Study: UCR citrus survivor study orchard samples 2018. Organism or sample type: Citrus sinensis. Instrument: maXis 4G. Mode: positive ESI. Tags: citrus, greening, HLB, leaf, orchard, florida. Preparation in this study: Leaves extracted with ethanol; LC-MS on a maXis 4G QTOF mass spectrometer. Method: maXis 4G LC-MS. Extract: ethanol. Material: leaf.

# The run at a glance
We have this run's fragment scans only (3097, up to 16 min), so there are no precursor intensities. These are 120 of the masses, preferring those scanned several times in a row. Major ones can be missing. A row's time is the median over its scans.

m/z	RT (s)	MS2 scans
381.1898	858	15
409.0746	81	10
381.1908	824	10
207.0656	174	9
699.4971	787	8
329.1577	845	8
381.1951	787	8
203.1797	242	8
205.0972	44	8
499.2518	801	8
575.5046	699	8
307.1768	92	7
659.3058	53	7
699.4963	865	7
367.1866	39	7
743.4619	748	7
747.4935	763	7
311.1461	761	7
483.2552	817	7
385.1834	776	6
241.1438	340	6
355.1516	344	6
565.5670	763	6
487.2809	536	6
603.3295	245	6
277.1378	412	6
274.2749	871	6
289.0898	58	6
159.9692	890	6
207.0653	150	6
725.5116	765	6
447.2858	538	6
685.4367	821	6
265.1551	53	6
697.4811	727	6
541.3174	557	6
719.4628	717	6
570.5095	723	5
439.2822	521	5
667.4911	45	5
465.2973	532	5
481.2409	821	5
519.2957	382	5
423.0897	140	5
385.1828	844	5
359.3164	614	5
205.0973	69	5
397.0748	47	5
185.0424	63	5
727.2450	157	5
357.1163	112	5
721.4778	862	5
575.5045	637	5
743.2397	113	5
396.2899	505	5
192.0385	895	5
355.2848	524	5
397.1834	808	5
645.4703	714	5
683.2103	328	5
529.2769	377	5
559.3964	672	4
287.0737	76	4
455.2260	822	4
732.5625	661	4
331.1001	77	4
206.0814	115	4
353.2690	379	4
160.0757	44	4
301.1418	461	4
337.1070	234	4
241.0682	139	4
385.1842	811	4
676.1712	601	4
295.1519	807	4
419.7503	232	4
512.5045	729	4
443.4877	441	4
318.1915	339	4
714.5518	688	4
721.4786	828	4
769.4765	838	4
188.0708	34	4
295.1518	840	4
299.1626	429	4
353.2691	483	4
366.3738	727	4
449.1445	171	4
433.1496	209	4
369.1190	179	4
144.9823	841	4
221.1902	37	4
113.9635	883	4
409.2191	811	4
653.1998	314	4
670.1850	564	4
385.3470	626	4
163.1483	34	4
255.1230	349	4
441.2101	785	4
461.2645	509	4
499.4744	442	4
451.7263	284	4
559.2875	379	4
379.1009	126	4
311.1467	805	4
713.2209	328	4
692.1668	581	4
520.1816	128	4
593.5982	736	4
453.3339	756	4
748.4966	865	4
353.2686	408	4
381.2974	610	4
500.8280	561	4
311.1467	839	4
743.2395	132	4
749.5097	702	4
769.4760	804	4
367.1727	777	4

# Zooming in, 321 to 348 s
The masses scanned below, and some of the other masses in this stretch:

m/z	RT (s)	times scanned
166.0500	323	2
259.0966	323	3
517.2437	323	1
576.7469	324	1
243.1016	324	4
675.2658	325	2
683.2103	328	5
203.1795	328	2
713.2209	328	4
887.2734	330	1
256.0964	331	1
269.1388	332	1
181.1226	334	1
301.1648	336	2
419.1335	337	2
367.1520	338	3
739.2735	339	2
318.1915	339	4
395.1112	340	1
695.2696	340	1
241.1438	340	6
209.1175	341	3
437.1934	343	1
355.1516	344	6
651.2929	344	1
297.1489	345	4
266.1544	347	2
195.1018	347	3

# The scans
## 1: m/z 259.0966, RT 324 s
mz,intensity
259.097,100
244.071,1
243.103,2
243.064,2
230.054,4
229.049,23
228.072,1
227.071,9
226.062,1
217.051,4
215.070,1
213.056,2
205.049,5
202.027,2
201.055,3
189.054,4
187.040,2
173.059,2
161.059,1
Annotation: Ion formula C15H15O4+; adduct and structure open. Likely class: Coumarins and derivatives.
Peak formulas, by exact mass: 161.059 C10H9O2+; 173.059 C11H9O2+; 189.054 C11H9O3+; 201.055 C12H9O3+; 205.049 C11H9O4+; 215.070 C13H11O3+; 227.071 C14H11O3+; 229.049 C13H9O4+; 243.064 C14H11O4+; 259.097 C15H15O4+ precursor

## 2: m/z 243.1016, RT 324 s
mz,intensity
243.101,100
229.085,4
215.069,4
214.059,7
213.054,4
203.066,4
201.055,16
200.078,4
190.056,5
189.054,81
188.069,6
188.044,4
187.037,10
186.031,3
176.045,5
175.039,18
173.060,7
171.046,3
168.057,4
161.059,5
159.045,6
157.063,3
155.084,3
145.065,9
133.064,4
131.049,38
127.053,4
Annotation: Ion formula C15H15O3+; adduct and structure open. Likely class: Coumarins and derivatives.
Peak formulas, by exact mass: 127.053 C10H7+; 131.049 C9H7O+; 133.064 C9H9O+; 145.065 C10H9O+; 159.045 C10H7O2+; 161.059 C10H9O2+; 173.060 C11H9O2+; 175.039 C10H7O3+; 189.054 C11H9O3+; 201.055 C12H9O3+; 213.054 C13H9O3+; 243.101 C15H15O3+ precursor

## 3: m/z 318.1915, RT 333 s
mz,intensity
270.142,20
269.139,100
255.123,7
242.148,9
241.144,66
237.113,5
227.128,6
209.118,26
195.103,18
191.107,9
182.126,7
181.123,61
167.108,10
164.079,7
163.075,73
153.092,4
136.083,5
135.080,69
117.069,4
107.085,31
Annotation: Ion C15H28NO6+, likely [M+NH4]+ of C15H24O6; structure open.
Peak formulas, by exact mass: 107.085 C8H11+; 135.080 C9H11O+; 153.092 C9H13O2+; 163.075 C10H11O2+; 181.123 C11H17O2+; 191.107 C12H15O2+; 209.118 C12H17O3+; 227.128 C12H19O4+; 237.113 C13H17O4+; 241.144 C13H21O4+; 255.123 C13H19O5+; 269.139 C14H21O5+

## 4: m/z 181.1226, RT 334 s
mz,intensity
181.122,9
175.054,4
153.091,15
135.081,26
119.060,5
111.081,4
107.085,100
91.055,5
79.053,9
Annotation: Ion formula C11H17O2+; adduct and structure open.
Peak formulas, by exact mass: 79.053 C6H7+; 91.055 C7H7+; 107.085 C8H11+; 135.081 C9H11O+; 153.091 C9H13O2+; 181.122 C11H17O2+ precursor

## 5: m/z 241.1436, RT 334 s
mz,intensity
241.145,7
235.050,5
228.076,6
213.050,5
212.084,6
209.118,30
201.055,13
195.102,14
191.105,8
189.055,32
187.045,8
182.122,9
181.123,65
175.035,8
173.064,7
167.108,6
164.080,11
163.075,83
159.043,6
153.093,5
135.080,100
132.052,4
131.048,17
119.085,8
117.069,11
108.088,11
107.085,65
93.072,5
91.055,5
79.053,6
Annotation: Ion C13H21O4+, likely [M+H]+ of C13H20O4; structure open.
Peak formulas, by exact mass: 91.055 C7H7+; 107.085 C8H11+; 117.069 C9H9+; 119.085 C9H11+; 135.080 C9H11O+; 163.075 C10H11O2+; 181.123 C11H17O2+; 195.102 C11H15O3+; 209.118 C12H17O3+; 241.145 C13H21O4+ precursor

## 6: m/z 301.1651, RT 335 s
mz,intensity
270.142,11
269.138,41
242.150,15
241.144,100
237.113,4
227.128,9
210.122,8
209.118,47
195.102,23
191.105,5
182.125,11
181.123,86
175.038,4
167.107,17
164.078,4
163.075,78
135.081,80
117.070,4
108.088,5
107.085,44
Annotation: Elutes with scan 3, and the two masses fit one molecule, C15H24O6, as [M+NH4]+ there and [M+H]+ here. That would make the ion C15H25O6+.
Peak formulas, by exact mass: 107.085 C8H11+; 117.070 C9H9+; 135.081 C9H11O+; 163.075 C10H11O2+; 167.107 C10H15O2+; 181.123 C11H17O2+; 195.102 C11H15O3+; 209.118 C12H17O3+; 227.128 C12H19O4+; 237.113 C13H17O4+; 241.144 C13H21O4+; 269.138 C14H21O5+

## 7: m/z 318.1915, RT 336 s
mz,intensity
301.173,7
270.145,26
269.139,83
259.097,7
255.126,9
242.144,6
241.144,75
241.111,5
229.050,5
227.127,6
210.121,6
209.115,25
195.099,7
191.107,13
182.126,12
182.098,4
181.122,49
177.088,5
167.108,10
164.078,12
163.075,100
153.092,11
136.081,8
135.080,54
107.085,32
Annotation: Ion C15H28NO6+, likely [M+NH4]+ of C15H24O6; structure open.
Peak formulas, by exact mass: 107.085 C8H11+; 135.080 C9H11O+; 163.075 C10H11O2+; 181.122 C11H17O2+; 191.107 C12H15O2+; 227.127 C12H19O4+; 241.144 C13H21O4+; 269.139 C14H21O5+

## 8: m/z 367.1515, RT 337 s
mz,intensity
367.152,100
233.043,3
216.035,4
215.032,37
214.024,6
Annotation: Ion C20H24NaO5+, likely [M+Na]+ of C20H24O5; structure open. Likely class: Coumarins and derivatives.
Ranked candidates for C20H24O5 [M+Na]+: COc1cc2ccc(=O)oc2cc1OCC=C(C)CCC=C(C)CO (0.08); C=C(C)C(O)CCC(C)=CCOc1cc2oc(=O)ccc2cc1OC (0.04); COc1c(OCC=C(C)CCC2OC2(C)C)ccc2ccc(=O)oc12 (0.03); something else (0.85)
Peak formulas, by exact mass: 214.024 C10H7NaO4+•; 215.032 C10H8NaO4+; 233.043 C10H10NaO5+; 367.152 C20H24NaO5+ precursor

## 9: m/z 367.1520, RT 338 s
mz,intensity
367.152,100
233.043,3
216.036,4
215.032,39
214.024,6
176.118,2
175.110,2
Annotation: Ion C20H24NaO5+, likely [M+Na]+ of C20H24O5; structure open. Likely class: Coumarins and derivatives.
Ranked candidates for C20H24O5 [M+Na]+: COc1cc2ccc(=O)oc2cc1OCC=C(C)CCC=C(C)CO (0.08); C=C(C)C(O)CCC(C)=CCOc1cc2oc(=O)ccc2cc1OC (0.04); COc1c(OCC=C(C)CCC2OC2(C)C)ccc2ccc(=O)oc12 (0.03); something else (0.85)
Peak formulas, by exact mass: 175.110 C10H16NaO+; 214.024 C10H7NaO4+•; 215.032 C10H8NaO4+; 233.043 C10H10NaO5+; 367.152 C20H24NaO5+ precursor

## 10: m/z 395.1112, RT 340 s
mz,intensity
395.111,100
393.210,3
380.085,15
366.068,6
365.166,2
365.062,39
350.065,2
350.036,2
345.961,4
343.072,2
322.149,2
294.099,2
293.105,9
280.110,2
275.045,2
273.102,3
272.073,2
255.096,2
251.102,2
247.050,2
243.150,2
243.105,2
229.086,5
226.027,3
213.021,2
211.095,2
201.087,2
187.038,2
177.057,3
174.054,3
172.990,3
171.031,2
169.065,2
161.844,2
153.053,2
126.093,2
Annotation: Ion formula C20H20NaO7+; adduct and structure open.
Peak formulas, by exact mass: 153.053 C6H10NaO3+; 169.065 C12H9O+; 187.038 C11H7O3+; 229.086 C14H13O3+; 365.062 C18H14NaO7+; 395.111 C20H20NaO7+ precursor

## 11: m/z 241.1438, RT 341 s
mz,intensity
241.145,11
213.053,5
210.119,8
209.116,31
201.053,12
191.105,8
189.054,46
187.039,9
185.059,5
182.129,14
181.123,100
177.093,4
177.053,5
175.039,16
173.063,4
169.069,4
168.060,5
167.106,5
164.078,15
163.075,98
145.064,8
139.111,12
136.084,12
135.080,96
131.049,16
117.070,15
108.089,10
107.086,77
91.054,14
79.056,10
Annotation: Ion C13H21O4+, likely [M+H]+ of C13H20O4; structure open.
Peak formulas, by exact mass: 91.054 C7H7+; 107.086 C8H11+; 117.070 C9H9+; 131.049 C9H7O+; 135.080 C9H11O+; 139.111 C9H15O+; 163.075 C10H11O2+; 167.106 C10H15O2+; 181.123 C11H17O2+; 209.116 C12H17O3+; 241.145 C13H21O4+ precursor

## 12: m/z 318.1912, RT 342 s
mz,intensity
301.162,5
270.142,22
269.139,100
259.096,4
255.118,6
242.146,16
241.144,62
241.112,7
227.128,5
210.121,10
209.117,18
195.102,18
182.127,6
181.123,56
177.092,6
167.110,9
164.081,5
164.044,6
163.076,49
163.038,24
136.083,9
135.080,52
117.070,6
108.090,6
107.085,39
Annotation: Ion C15H28NO6+, likely [M+NH4]+ of C15H24O6; structure open.
Peak formulas, by exact mass: 107.085 C8H11+; 117.070 C9H9+; 135.080 C9H11O+; 163.076 C10H11O2+; 181.123 C11H17O2+; 209.117 C12H17O3+; 227.128 C12H19O4+; 241.144 C13H21O4+; 269.139 C14H21O5+

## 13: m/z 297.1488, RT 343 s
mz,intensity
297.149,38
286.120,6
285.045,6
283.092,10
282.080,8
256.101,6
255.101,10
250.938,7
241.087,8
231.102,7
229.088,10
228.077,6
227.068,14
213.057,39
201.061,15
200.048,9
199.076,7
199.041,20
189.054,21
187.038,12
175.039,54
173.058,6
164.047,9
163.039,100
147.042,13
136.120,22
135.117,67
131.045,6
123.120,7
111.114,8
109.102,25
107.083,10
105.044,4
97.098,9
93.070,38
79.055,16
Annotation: Ion formula C19H21O3+; adduct and structure open. Likely class: Prenol lipids.
Peak formulas, by exact mass: 79.055 C6H7+; 93.070 C7H9+; 109.102 C8H13+; 135.117 C10H15+; 163.039 C9H7O3+; 175.039 C10H7O3+; 187.038 C11H7O3+; 189.054 C11H9O3+; 199.076 C13H11O2+; 231.102 C14H15O3+; 241.087 C15H13O3+; 255.101 C16H15O3+; 297.149 C19H21O3+ precursor

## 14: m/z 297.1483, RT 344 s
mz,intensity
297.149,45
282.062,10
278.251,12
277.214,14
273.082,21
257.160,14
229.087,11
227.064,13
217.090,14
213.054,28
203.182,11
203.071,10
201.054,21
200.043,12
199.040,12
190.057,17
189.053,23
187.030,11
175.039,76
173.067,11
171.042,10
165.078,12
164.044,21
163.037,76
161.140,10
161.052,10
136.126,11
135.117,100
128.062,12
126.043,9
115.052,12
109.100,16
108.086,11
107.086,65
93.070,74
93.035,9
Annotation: Ion formula C19H21O3+; adduct and structure open.
Ranked candidates for C19H22O4 [M+H-H2O]+: Anisocoumarin h, CC(C)=CC(O)CC(C)=CCOc1ccc2ccc(=O)oc2c1 (0.14); something else (0.86)
Peak formulas, by exact mass: 93.070 C7H9+; 107.086 C8H11+; 109.100 C8H13+; 128.062 C10H8+•; 135.117 C10H15+; 175.039 C10H7O3+; 201.054 C12H9O3+; 213.054 C13H9O3+; 229.087 C14H13O3+; 297.149 C19H21O3+ precursor

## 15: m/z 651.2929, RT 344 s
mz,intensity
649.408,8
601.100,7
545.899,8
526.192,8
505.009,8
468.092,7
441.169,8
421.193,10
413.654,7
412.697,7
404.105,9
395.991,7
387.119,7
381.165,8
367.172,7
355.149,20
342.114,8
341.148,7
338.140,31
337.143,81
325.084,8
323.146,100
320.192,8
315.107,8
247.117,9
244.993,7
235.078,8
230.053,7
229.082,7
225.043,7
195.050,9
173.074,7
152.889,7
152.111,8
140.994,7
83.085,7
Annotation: Tentative composition C38H44NaO8+.
Peak formulas, by exact mass: 83.085 C6H11+; 195.050 C6H11O7+; 235.078 C7H16NaO7+; 247.117 C11H19O6+; 315.107 C14H19O8+; 323.146 C15H24NaO6+; 325.084 C20H14NaO3+; 337.143 C21H21O4+; 355.149 C28H19+; 367.172 C17H28NaO7+; 381.165 C21H26NaO5+; 387.119 C22H20NaO5+

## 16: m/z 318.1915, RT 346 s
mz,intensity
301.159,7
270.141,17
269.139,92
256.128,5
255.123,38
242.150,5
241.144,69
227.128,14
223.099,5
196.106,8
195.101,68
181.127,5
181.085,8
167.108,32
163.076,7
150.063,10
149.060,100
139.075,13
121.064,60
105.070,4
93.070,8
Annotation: Ion C15H28NO6+, likely [M+NH4]+ of C15H24O6; structure open. Likely class: Carboxylic acids and derivatives.
Peak formulas, by exact mass: 93.070 C7H9+; 105.070 C8H9+; 121.064 C8H9O+; 139.075 C8H11O2+; 149.060 C9H9O2+; 163.076 C10H11O2+; 227.128 C12H19O4+; 241.144 C13H21O4+; 255.123 C13H19O5+; 269.139 C14H21O5+

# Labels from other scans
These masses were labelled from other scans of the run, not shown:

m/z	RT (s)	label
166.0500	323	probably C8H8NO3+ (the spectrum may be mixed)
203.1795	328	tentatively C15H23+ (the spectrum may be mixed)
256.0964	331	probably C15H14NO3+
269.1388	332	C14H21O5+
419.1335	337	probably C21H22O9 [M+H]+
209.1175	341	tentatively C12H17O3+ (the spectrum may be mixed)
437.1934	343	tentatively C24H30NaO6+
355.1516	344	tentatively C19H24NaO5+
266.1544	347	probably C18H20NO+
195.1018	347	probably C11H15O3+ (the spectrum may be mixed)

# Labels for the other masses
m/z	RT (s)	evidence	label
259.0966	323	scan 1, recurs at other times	C15H15O4+ (perhaps background, or a peak's tail)
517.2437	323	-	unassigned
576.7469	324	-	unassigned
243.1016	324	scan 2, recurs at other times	C15H15O3+ (perhaps background, or a peak's tail)
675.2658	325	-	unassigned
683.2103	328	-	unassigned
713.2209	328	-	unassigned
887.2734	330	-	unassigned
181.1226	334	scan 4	C11H17O2+
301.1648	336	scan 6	probably C15H24O6 [M+H]+
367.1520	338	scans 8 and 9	probably C20H24O5 [M+Na]+
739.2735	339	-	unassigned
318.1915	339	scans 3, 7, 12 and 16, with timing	probably [M+NH4]+ of the molecule that gives 301.1648 (C15H24O6)
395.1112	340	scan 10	C20H20NaO7+
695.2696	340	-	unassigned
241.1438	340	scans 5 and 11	probably C13H20O4 [M+H]+
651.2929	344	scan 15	tentatively C38H44NaO8+
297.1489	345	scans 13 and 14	C19H21O3+

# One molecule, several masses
- At 336 s, 2 masses probably come from one molecule, C15H24O6: 301.1648 [M+H]+ and 318.1915 [M+NH4]+.